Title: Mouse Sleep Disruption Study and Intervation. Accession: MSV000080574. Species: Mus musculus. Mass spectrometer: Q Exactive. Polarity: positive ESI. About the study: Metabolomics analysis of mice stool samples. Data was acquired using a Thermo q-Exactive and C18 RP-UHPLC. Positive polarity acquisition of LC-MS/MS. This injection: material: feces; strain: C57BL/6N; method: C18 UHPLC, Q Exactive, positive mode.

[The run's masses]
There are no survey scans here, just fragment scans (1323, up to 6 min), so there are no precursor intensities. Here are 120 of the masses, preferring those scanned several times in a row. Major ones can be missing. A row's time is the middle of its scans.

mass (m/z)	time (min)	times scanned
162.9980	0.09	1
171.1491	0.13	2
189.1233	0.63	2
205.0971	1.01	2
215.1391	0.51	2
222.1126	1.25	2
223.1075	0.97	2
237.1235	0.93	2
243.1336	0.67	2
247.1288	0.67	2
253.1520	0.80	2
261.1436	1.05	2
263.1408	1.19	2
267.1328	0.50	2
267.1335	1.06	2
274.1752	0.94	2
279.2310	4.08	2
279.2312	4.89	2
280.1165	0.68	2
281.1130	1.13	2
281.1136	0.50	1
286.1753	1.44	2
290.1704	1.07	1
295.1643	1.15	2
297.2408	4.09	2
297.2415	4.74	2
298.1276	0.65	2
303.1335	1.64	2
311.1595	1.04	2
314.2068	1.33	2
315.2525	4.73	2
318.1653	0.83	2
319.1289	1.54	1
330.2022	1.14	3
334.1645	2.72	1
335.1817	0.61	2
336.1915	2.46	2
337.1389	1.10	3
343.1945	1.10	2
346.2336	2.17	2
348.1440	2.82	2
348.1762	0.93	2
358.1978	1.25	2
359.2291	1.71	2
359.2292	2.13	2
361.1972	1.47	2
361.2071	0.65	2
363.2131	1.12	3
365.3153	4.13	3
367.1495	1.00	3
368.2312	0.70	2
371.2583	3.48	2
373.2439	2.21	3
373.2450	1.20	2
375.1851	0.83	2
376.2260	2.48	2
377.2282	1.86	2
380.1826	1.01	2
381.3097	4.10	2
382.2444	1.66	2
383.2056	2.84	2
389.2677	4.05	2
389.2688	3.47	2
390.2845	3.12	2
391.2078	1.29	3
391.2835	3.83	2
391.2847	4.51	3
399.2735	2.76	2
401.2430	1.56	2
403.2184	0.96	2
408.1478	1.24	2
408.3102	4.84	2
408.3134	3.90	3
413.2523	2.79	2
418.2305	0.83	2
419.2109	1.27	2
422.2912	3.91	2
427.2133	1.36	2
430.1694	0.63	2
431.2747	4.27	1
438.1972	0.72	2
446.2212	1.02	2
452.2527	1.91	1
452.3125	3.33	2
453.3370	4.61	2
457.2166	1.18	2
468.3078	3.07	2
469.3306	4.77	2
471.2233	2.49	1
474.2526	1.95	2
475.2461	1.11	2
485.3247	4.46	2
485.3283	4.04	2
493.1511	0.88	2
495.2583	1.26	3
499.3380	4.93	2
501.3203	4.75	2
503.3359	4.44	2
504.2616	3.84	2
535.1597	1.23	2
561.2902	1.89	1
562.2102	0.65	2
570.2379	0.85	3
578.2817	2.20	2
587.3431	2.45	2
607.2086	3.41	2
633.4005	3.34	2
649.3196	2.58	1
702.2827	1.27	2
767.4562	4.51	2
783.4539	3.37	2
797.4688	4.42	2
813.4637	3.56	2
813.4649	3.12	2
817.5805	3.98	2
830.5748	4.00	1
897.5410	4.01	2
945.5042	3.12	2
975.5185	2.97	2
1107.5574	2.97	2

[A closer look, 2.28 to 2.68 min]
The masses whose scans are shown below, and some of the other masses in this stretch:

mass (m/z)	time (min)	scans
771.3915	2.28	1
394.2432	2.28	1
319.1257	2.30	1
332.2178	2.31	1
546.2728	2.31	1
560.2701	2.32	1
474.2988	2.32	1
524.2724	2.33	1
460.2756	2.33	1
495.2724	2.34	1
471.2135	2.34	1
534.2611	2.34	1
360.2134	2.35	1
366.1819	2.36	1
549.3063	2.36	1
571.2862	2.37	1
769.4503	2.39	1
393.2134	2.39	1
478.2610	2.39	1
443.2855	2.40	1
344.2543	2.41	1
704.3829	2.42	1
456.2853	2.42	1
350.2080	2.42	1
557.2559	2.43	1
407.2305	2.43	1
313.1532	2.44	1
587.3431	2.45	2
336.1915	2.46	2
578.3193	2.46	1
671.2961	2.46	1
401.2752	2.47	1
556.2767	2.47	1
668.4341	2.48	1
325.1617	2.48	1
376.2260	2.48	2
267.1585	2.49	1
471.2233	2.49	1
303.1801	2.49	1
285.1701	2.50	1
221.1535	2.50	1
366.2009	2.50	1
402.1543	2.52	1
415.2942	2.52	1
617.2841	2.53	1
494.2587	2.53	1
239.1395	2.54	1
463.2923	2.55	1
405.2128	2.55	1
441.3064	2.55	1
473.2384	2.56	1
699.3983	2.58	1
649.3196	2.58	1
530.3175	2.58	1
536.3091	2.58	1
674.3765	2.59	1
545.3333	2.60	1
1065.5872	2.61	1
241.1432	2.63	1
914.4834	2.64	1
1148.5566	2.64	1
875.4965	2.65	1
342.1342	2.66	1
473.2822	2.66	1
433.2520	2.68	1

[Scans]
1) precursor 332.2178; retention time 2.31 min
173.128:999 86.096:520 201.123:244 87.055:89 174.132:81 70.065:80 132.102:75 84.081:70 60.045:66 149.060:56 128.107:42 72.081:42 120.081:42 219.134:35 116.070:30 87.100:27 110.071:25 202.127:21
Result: C15H30N3O5+; most likely C15H29N3O5 as [M+H]+. No structure assigned. Confidence 0.97.
Peak assignments: 60.045 = C2H6NO+; 70.065 = C4H8N+; 72.081 = C4H10N+; 84.081 = C5H10N+; 86.096 = C5H12N+; 87.055 = C3H7N2O+; 128.107 = C7H14NO+; 132.102 = C6H14NO2+; 149.060 = C9H9O2+; 173.128 = C8H17N2O2+; 201.123 = C9H17N2O3+
Ranked candidates for C15H29N3O5 [M+H]+: Ser-Ile-Ile, CCC(C)C(NC(=O)C(NC(=O)C(N)CO)C(C)CC)C(=O)O 16%; Ser-Ile-Leu, CCC(C)C(NC(=O)C(N)CO)C(=O)NC(CC(C)C)C(=O)O 10%; Ser-Leu-Leu, CC(C)CC(NC(=O)C(CC(C)C)NC(=O)C(N)CO)C(=O)O 4%; Ser-Leu-Ile, CCC(C)C(NC(=O)C(CC(C)C)NC(=O)C(N)CO)C(=O)O 4%; none of these 66%

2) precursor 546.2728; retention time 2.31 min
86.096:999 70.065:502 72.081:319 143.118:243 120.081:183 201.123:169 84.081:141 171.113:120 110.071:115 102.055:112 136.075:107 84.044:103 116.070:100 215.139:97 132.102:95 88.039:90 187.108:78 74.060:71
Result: C23H40N5O10+; most likely C23H39N5O10 as [M+H]+. No structure assigned. Confidence 0.78.
Peak assignments: 70.065 = C4H8N+; 72.081 = C4H10N+; 74.060 = C3H8NO+; 84.044 = C4H6NO+; 84.081 = C5H10N+; 86.096 = C5H12N+; 88.039 = C3H6NO2+; 102.055 = C4H8NO2+; 110.071 = C5H8N3+; 116.070 = C5H10NO2+; 132.102 = C6H14NO2+; 136.075 = C8H10NO+; 143.118 = C7H15N2O+; 171.113 = C8H15N2O2+; 187.108 = C8H15N2O3+; 201.123 = C9H17N2O3+; 215.139 = C10H19N2O3+

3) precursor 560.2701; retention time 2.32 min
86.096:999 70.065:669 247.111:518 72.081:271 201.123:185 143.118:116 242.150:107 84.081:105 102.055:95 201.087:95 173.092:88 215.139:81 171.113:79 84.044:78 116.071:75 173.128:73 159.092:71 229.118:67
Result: Best ion formula, uncertain: C25H39N5NaO8+. Another ion of the same compound would help confirm this. Confidence 0.71.
Peak assignments: 70.065 = C4H8N+; 72.081 = C4H10N+; 84.044 = C4H6NO+; 84.081 = C5H10N+; 86.096 = C5H12N+; 102.055 = C4H8NO2+; 116.071 = C5H10NO2+; 143.118 = C7H15N2O+; 159.092 = C10H11N2+; 171.113 = C8H15N2O2+; 173.092 = C7H13N2O3+; 173.128 = C8H17N2O2+; 201.087 = C8H13N2O4+; 201.123 = C9H17N2O3+

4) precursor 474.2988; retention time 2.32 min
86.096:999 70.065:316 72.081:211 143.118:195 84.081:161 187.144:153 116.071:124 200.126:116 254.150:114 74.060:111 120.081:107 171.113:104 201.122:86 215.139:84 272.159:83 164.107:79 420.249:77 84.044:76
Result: Small ions: 116.071 C5H10NO2+, 86.096 C5H12N+, 84.081 C5H10N+, 84.044 C4H6NO+, 74.060 C3H8NO+, 72.081 C4H10N+, 70.065 C4H8N+. Possible markers: 86.096 (leucine or isoleucine immonium), 84.081 (lysine or pipecolate immonium), 70.065 (proline immonium).

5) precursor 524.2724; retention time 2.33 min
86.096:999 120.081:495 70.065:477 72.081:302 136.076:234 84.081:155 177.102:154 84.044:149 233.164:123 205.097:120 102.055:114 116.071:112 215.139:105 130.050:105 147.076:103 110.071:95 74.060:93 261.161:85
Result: C27H39N3NaO6+; most likely C27H39N3O6 as [M+Na]+. No structure assigned. Another ion of the same compound would help confirm this. Confidence 0.78.
Peak assignments: 70.065 = C4H8N+; 72.081 = C4H10N+; 74.060 = C3H8NO+; 84.044 = C4H6NO+; 84.081 = C5H10N+; 86.096 = C5H12N+; 102.055 = C4H8NO2+; 110.071 = C5H8N3+; 116.071 = C5H10NO2+; 130.050 = C5H8NO3+; 136.076 = C8H10NO+; 147.076 = C5H11N2O3+; 177.102 = C10H13N2O+; 205.097 = C11H13N2O2+; 233.164 = C14H21N2O+

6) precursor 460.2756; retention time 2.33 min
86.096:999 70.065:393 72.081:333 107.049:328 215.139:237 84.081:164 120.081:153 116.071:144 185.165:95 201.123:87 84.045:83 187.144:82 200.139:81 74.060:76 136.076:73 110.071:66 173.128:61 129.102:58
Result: Best ion formula, uncertain: C20H38N5O7+. This scan alone may not settle the call. Confidence 0.64.
Peak assignments: 70.065 = C4H8N+; 72.081 = C4H10N+; 74.060 = C3H8NO+; 84.045 = C4H6NO+; 84.081 = C5H10N+; 86.096 = C5H12N+; 107.049 = C7H7O+; 110.071 = C5H8N3+; 116.071 = C5H10NO2+; 129.102 = C6H13N2O+; 136.076 = C8H10NO+; 173.128 = C8H17N2O2+; 185.165 = C10H21N2O+; 187.144 = C9H19N2O2+; 200.139 = C9H18N3O2+; 201.123 = C9H17N2O3+; 215.139 = C10H19N2O3+

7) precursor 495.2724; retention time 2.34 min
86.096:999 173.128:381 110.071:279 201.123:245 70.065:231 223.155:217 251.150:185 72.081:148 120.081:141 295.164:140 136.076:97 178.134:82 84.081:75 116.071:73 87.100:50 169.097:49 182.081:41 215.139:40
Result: Small ions: 116.071 C5H10NO2+, 86.096 C5H12N+, 84.081 C5H10N+, 72.081 C4H10N+, 70.065 C4H8N+. Possible markers: 86.096 (leucine or isoleucine immonium), 70.065 (proline immonium).

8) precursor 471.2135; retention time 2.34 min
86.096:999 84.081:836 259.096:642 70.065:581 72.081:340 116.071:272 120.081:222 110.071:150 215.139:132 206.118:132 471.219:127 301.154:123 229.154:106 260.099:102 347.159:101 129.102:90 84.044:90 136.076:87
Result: Small ions: 116.071 C5H10NO2+, 86.096 C5H12N+, 84.081 C5H10N+, 84.044 C4H6NO+, 72.081 C4H10N+, 70.065 C4H8N+. Possible markers: 86.096 (leucine or isoleucine immonium), 84.081 (lysine or pipecolate immonium), 70.065 (proline immonium).

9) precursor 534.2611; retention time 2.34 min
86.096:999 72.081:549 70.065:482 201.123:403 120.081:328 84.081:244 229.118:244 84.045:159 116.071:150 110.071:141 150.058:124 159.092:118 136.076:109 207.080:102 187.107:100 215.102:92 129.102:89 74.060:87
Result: C22H40N5O8S+; most likely C22H39N5O8S as [M+H]+. No structure assigned. This scan alone may not settle the call. Confidence 0.84.
Peak assignments: 70.065 = C4H8N+; 72.081 = C4H10N+; 74.060 = C3H8NO+; 84.045 = C4H6NO+; 84.081 = C5H10N+; 86.096 = C5H12N+; 110.071 = C5H8N3+; 116.071 = C5H10NO2+; 129.102 = C6H13N2O+; 136.076 = C8H10NO+; 150.058 = C5H12NO2S+; 159.092 = C10H11N2+; 187.107 = C8H15N2O3+; 201.123 = C9H17N2O3+; 215.102 = C9H15N2O4+; 229.118 = C10H17N2O4+

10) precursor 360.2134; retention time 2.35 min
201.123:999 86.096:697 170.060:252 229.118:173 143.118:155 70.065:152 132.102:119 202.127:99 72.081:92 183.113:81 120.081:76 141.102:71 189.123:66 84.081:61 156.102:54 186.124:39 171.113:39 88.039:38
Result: C16H30N3O6+; most likely C16H29N3O6 as [M+H]+. No structure assigned. Confidence 0.94.
Peak assignments: 70.065 = C4H8N+; 72.081 = C4H10N+; 84.081 = C5H10N+; 86.096 = C5H12N+; 132.102 = C6H14NO2+; 141.102 = C7H13N2O+; 143.118 = C7H15N2O+; 156.102 = C8H14NO2+; 170.060 = C11H8NO+; 183.113 = C9H15N2O2+; 189.123 = C8H17N2O3+; 201.123 = C9H17N2O3+; 229.118 = C10H17N2O4+
Ranked candidates for C16H29N3O6 [M+H]+: Ile-Asp-Ile, CCC(C)C(N)C(=O)NC(CC(=O)O)C(=O)NC(C(=O)O)C(C)CC 13%; Leu-Asp-Ile, CCC(C)C(NC(=O)C(CC(=O)O)NC(=O)C(N)CC(C)C)C(=O)O 8%; Ile-Asp-Leu, CCC(C)C(N)C(=O)NC(CC(=O)O)C(=O)NC(CC(C)C)C(=O)O 6%; Leu-Asp-Leu, CC(C)CC(N)C(=O)NC(CC(=O)O)C(=O)NC(CC(C)C)C(=O)O 6%; none of these 67%

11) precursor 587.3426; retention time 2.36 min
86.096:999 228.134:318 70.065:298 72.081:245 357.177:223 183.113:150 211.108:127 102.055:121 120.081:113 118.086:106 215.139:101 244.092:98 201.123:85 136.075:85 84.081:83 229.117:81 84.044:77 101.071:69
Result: Best ion formula, uncertain: C26H47N6O9+. Confidence 0.61.
Peak assignments: 70.065 = C4H8N+; 72.081 = C4H10N+; 84.044 = C4H6NO+; 84.081 = C5H10N+; 86.096 = C5H12N+; 101.071 = C4H9N2O+; 102.055 = C4H8NO2+; 118.086 = C5H12NO2+; 136.075 = C8H10NO+; 183.113 = C9H15N2O2+; 201.123 = C9H17N2O3+; 211.108 = C10H15N2O3+; 215.139 = C10H19N2O3+; 228.134 = C10H18N3O3+; 229.117 = C10H17N2O4+; 244.092 = C9H14N3O5+; 357.177 = C15H25N4O6+

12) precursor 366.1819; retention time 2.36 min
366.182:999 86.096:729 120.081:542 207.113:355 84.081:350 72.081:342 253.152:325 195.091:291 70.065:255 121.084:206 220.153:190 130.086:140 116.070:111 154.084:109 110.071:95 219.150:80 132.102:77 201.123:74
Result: C21H24N3O3+; most likely C21H23N3O3 as [M+H]+. No structure assigned. This scan alone may not settle the call. Confidence 0.89.
Peak assignments: 70.065 = C4H8N+; 72.081 = C4H10N+; 84.081 = C5H10N+; 86.096 = C5H12N+; 110.071 = C5H8N3+; 116.070 = C5H10NO2+; 130.086 = C6H12NO2+; 132.102 = C6H14NO2+; 195.091 = C13H11N2+; 201.123 = C9H17N2O3+; 207.113 = C11H15N2O2+; 219.150 = C13H19N2O+; 366.182 = precursor

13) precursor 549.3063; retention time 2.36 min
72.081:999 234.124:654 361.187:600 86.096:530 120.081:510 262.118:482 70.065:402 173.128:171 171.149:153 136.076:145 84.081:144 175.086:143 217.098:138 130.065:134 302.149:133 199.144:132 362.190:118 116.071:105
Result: Small ions: 130.065 C9H8N+, 116.071 C5H10NO2+, 86.096 C5H12N+, 84.081 C5H10N+, 72.081 C4H10N+, 70.065 C4H8N+. Possible markers: 86.096 (leucine or isoleucine immonium), 70.065 (proline immonium).

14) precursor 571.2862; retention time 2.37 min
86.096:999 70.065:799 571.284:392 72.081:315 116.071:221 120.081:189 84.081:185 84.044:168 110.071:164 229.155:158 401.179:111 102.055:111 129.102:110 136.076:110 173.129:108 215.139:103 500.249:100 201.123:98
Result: Small ions: 136.076 C8H10NO+, 116.071 C5H10NO2+, 102.055 C4H8NO2+, 86.096 C5H12N+, 84.081 C5H10N+, 84.044 C4H6NO+, 72.081 C4H10N+, 70.065 C4H8N+. Possible markers: 86.096 (leucine or isoleucine immonium), 84.081 (lysine or pipecolate immonium), 84.044 (glutamate or glutamine fragment).

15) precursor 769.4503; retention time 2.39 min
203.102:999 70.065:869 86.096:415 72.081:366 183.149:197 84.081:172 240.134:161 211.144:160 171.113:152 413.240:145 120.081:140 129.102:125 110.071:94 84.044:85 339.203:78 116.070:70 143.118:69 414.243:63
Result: Small ions: 116.070 C5H10NO2+, 86.096 C5H12N+, 84.081 C5H10N+, 84.044 C4H6NO+, 72.081 C4H10N+, 70.065 C4H8N+. Possible markers: 86.096 (leucine or isoleucine immonium), 84.081 (lysine or pipecolate immonium), 70.065 (proline immonium).

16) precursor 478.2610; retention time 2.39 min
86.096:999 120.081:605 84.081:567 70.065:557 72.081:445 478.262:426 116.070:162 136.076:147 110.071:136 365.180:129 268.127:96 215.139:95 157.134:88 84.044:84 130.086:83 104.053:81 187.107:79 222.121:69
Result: Best ion formula, uncertain: C21H37N5NaO6+. Another ion of the same compound would help confirm this. Confidence 0.54.
Peak assignments: 70.065 = C4H8N+; 72.081 = C4H10N+; 84.044 = C4H6NO+; 84.081 = C5H10N+; 86.096 = C5H12N+; 110.071 = C5H8N3+; 116.070 = C5H10NO2+; 130.086 = C6H12NO2+; 136.076 = C8H10NO+; 157.134 = C8H17N2O+; 187.107 = C8H15N2O3+; 222.121 = C9H17N3NaO2+; 478.262 = precursor

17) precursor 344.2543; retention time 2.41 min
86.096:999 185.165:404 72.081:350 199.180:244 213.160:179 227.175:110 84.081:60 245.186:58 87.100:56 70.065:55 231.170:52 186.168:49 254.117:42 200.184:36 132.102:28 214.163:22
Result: [M+H]+ of C17H33N3O4; a weak lead is Val-Leu-Ile, CCC(C)C(NC(=O)C(CC(C)C)NC(=O)C(N)C(C)C)C(=O)O or something close to it. Confidence 0.51.
Peak assignments: 70.065 = C4H8N+; 72.081 = C4H10N+; 84.081 = C5H10N+; 86.096 = C5H12N+; 185.165 = C10H21N2O+; 199.180 = C11H23N2O+; 213.160 = C11H21N2O2+; 227.175 = C12H23N2O2+; 231.170 = C11H23N2O3+; 245.186 = C12H25N2O3+

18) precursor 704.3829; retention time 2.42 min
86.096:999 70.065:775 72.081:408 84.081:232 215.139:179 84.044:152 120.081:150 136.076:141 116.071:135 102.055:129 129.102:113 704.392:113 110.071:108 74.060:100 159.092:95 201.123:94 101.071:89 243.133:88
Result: Small ions: 159.092 C10H11N2+, 136.076 C8H10NO+, 116.071 C5H10NO2+, 102.055 C4H8NO2+, 101.071 C4H9N2O+, 86.096 C5H12N+, 84.081 C5H10N+, 84.044 C4H6NO+, 74.060 C3H8NO+, 72.081 C4H10N+, 70.065 C4H8N+. Possible markers: 86.096 (leucine or isoleucine immonium), 84.081 (lysine or pipecolate immonium), 84.044 (glutamate or glutamine fragment).

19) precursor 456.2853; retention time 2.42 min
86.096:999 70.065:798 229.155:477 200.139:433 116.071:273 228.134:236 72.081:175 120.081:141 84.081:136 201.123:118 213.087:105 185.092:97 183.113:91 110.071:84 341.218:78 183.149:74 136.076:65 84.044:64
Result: Formula candidates: C26H38N3O4+, score 0.17. Small ions: 116.071 C5H10NO2+, 86.096 C5H12N+, 84.081 C5H10N+, 84.044 C4H6NO+, 72.081 C4H10N+, 70.065 C4H8N+. Possible markers: 86.096 (leucine or isoleucine immonium), 70.065 (proline immonium).

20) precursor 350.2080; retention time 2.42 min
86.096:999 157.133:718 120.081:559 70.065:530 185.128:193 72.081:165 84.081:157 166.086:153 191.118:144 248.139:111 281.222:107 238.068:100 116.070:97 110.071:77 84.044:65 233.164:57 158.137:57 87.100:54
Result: C18H28N3O4+; most likely C18H27N3O4 as [M+H]+. No structure assigned. Confidence 0.97.
Peak assignments: 70.065 = C4H8N+; 72.081 = C4H10N+; 84.044 = C4H6NO+; 84.081 = C5H10N+; 86.096 = C5H12N+; 110.071 = C5H8N3+; 116.070 = C5H10NO2+; 157.133 = C8H17N2O+; 166.086 = C9H12NO2+; 185.128 = C9H17N2O2+; 191.118 = C11H15N2O+; 233.164 = C14H21N2O+; 248.139 = C13H18N3O2+
Ranked candidates for C18H27N3O4 [M+H]+: Ala-Ile-Phe, CCC(C)C(NC(=O)C(C)N)C(=O)NC(Cc1ccccc1)C(=O)O 8%; Leu-Ala-Phe, CC(C)CC(N)C(=O)NC(C)C(=O)NC(Cc1ccccc1)C(=O)O 5%; none of these 87%

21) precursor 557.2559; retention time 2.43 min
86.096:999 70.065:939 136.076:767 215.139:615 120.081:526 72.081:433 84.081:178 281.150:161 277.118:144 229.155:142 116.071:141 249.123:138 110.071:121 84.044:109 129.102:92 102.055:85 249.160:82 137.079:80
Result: Small ions: 116.071 C5H10NO2+, 102.055 C4H8NO2+, 86.096 C5H12N+, 84.081 C5H10N+, 84.044 C4H6NO+, 72.081 C4H10N+, 70.065 C4H8N+. Possible markers: 86.096 (leucine or isoleucine immonium), 84.081 (lysine or pipecolate immonium), 70.065 (proline immonium).

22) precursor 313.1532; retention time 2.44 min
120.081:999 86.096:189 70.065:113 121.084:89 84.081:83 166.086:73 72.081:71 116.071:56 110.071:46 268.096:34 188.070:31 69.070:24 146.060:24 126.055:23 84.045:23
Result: [M+H]+ of C18H20N2O3; probably Phe-Phe, NC(Cc1ccccc1)C(=O)NC(Cc1ccccc1)C(=O)O or a near isomer. Confidence 0.87.
Peak assignments: 70.065 = C4H8N+; 72.081 = C4H10N+; 84.081 = C5H10N+; 86.096 = C5H12N+; 116.071 = C5H10NO2+; 166.086 = C9H12NO2+

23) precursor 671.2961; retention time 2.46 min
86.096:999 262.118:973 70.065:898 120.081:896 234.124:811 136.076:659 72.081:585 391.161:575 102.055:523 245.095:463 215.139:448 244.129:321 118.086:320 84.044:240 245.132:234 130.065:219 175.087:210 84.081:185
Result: Small ions: 130.065 C9H8N+, 118.086 C5H12NO2+, 102.055 C4H8NO2+, 86.096 C5H12N+, 84.081 C5H10N+, 84.044 C4H6NO+, 72.081 C4H10N+, 70.065 C4H8N+. Possible markers: 130.065 (indole methylene), 86.096 (leucine or isoleucine immonium), 84.081 (lysine or pipecolate immonium).

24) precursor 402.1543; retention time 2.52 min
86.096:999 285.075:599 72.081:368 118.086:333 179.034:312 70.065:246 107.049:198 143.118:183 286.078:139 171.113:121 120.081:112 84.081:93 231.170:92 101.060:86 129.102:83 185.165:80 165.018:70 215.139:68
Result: Best ion formula, uncertain: C21H24NO7+. Confidence 0.72.
Peak assignments: 70.065 = C4H8N+; 72.081 = C4H10N+; 84.081 = C5H10N+; 86.096 = C5H12N+; 101.060 = C5H9O2+; 107.049 = C7H7O+; 118.086 = C5H12NO2+; 165.018 = C8H5O4+; 179.034 = C9H7O4+; 285.075 = C16H13O5+

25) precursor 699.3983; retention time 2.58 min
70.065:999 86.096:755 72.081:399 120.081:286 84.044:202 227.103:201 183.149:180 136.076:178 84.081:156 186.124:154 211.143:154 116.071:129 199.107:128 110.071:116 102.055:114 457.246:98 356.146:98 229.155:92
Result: Small ions: 116.071 C5H10NO2+, 102.055 C4H8NO2+, 86.096 C5H12N+, 84.081 C5H10N+, 84.044 C4H6NO+, 72.081 C4H10N+, 70.065 C4H8N+. Possible markers: 86.096 (leucine or isoleucine immonium), 84.081 (lysine or pipecolate immonium), 84.044 (glutamate or glutamine fragment).

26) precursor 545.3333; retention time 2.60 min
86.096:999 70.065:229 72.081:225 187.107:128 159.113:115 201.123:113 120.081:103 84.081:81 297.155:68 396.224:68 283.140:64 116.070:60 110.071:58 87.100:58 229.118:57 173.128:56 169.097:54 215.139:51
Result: Small ions: 116.070 C5H10NO2+, 86.096 C5H12N+, 84.081 C5H10N+, 72.081 C4H10N+, 70.065 C4H8N+. Possible markers: 86.096 (leucine or isoleucine immonium), 70.065 (proline immonium).

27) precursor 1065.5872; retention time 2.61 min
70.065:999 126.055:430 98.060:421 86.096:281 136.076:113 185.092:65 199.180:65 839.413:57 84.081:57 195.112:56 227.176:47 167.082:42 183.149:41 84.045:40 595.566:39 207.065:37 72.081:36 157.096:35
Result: C54H81N8O14+; most likely C27H40N4O7 as [2M+H]+. No structure assigned. Another ion of the same compound would help confirm this. Confidence 0.84.
Peak assignments: 70.065 = C4H8N+; 84.045 = C4H6NO+; 84.081 = C5H10N+; 86.096 = C5H12N+; 98.060 = C5H8NO+; 126.055 = C6H8NO2+; 136.076 = C8H10NO+; 167.082 = C8H11N2O2+; 183.149 = C10H19N2O+; 185.092 = C8H13N2O3+; 195.112 = C10H15N2O2+; 199.180 = C11H23N2O+; 227.176 = C12H23N2O2+

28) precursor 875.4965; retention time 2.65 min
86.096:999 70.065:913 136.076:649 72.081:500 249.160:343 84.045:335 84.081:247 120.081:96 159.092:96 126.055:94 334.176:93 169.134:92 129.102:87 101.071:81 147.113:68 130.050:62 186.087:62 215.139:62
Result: C41H67N10O11+; most likely C41H66N10O11 as [M+H]+. No structure assigned. Confidence 0.72.
Peak assignments: 70.065 = C4H8N+; 72.081 = C4H10N+; 84.045 = C4H6NO+; 84.081 = C5H10N+; 86.096 = C5H12N+; 101.071 = C4H9N2O+; 126.055 = C6H8NO2+; 129.102 = C6H13N2O+; 130.050 = C5H8NO3+; 136.076 = C8H10NO+; 147.113 = C6H15N2O2+; 159.092 = C10H11N2+; 169.134 = C9H17N2O+; 186.087 = C7H12N3O3+; 215.139 = C10H19N2O3+; 249.160 = C14H21N2O2+

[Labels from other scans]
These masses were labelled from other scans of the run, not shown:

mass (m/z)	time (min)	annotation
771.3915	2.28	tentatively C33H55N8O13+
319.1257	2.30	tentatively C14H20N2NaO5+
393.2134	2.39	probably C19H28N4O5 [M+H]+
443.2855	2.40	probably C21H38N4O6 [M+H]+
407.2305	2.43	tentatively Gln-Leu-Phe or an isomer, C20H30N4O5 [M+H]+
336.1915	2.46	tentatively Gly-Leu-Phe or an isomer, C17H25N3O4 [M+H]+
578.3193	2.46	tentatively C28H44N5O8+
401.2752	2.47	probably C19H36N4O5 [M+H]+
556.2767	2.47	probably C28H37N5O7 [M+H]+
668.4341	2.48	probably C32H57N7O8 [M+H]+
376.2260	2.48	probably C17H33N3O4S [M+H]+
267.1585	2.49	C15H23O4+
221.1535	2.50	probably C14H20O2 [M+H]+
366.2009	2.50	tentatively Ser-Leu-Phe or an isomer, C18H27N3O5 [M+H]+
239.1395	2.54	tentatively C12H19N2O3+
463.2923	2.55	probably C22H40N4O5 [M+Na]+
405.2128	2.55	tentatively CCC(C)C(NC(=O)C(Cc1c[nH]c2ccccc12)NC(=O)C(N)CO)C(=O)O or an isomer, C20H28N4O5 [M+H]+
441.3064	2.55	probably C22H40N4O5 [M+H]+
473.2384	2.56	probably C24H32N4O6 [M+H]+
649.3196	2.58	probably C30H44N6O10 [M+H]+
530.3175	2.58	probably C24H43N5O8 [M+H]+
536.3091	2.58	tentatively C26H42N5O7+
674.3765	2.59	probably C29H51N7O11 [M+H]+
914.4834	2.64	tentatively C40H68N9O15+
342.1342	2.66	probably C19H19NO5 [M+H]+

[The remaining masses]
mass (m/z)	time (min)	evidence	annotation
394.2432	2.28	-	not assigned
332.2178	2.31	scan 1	probably C15H29N3O5 [M+H]+
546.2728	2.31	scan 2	probably C23H39N5O10 [M+H]+
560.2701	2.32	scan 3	tentatively C25H39N5NaO8+
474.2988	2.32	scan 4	not assigned
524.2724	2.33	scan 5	probably C27H39N3O6 [M+Na]+
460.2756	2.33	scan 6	tentatively C20H38N5O7+
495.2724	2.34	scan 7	not assigned
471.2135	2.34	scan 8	not assigned
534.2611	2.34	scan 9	probably C22H39N5O8S [M+H]+
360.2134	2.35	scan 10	probably C16H29N3O6 [M+H]+
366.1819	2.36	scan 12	probably C21H23N3O3 [M+H]+
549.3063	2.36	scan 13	not assigned
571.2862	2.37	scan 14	not assigned
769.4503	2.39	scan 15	not assigned
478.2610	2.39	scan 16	tentatively C21H37N5NaO6+
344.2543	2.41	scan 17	tentatively Val-Leu-Ile or an isomer, C17H33N3O4 [M+H]+
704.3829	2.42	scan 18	not assigned
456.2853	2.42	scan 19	not assigned
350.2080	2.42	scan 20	probably C18H27N3O4 [M+H]+
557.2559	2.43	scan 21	not assigned
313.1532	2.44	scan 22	likely Phe-Phe or an isomer, C18H20N2O3 [M+H]+
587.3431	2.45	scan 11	tentatively C26H47N6O9+
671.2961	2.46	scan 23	not assigned
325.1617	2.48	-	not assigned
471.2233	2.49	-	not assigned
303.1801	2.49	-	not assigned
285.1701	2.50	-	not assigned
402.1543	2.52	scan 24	tentatively C21H24NO7+
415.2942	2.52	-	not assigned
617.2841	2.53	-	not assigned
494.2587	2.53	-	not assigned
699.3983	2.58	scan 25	not assigned
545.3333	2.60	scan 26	not assigned
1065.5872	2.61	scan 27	probably C27H40N4O7 [2M+H]+
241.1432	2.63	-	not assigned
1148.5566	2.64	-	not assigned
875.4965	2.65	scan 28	probably C41H66N10O11 [M+H]+
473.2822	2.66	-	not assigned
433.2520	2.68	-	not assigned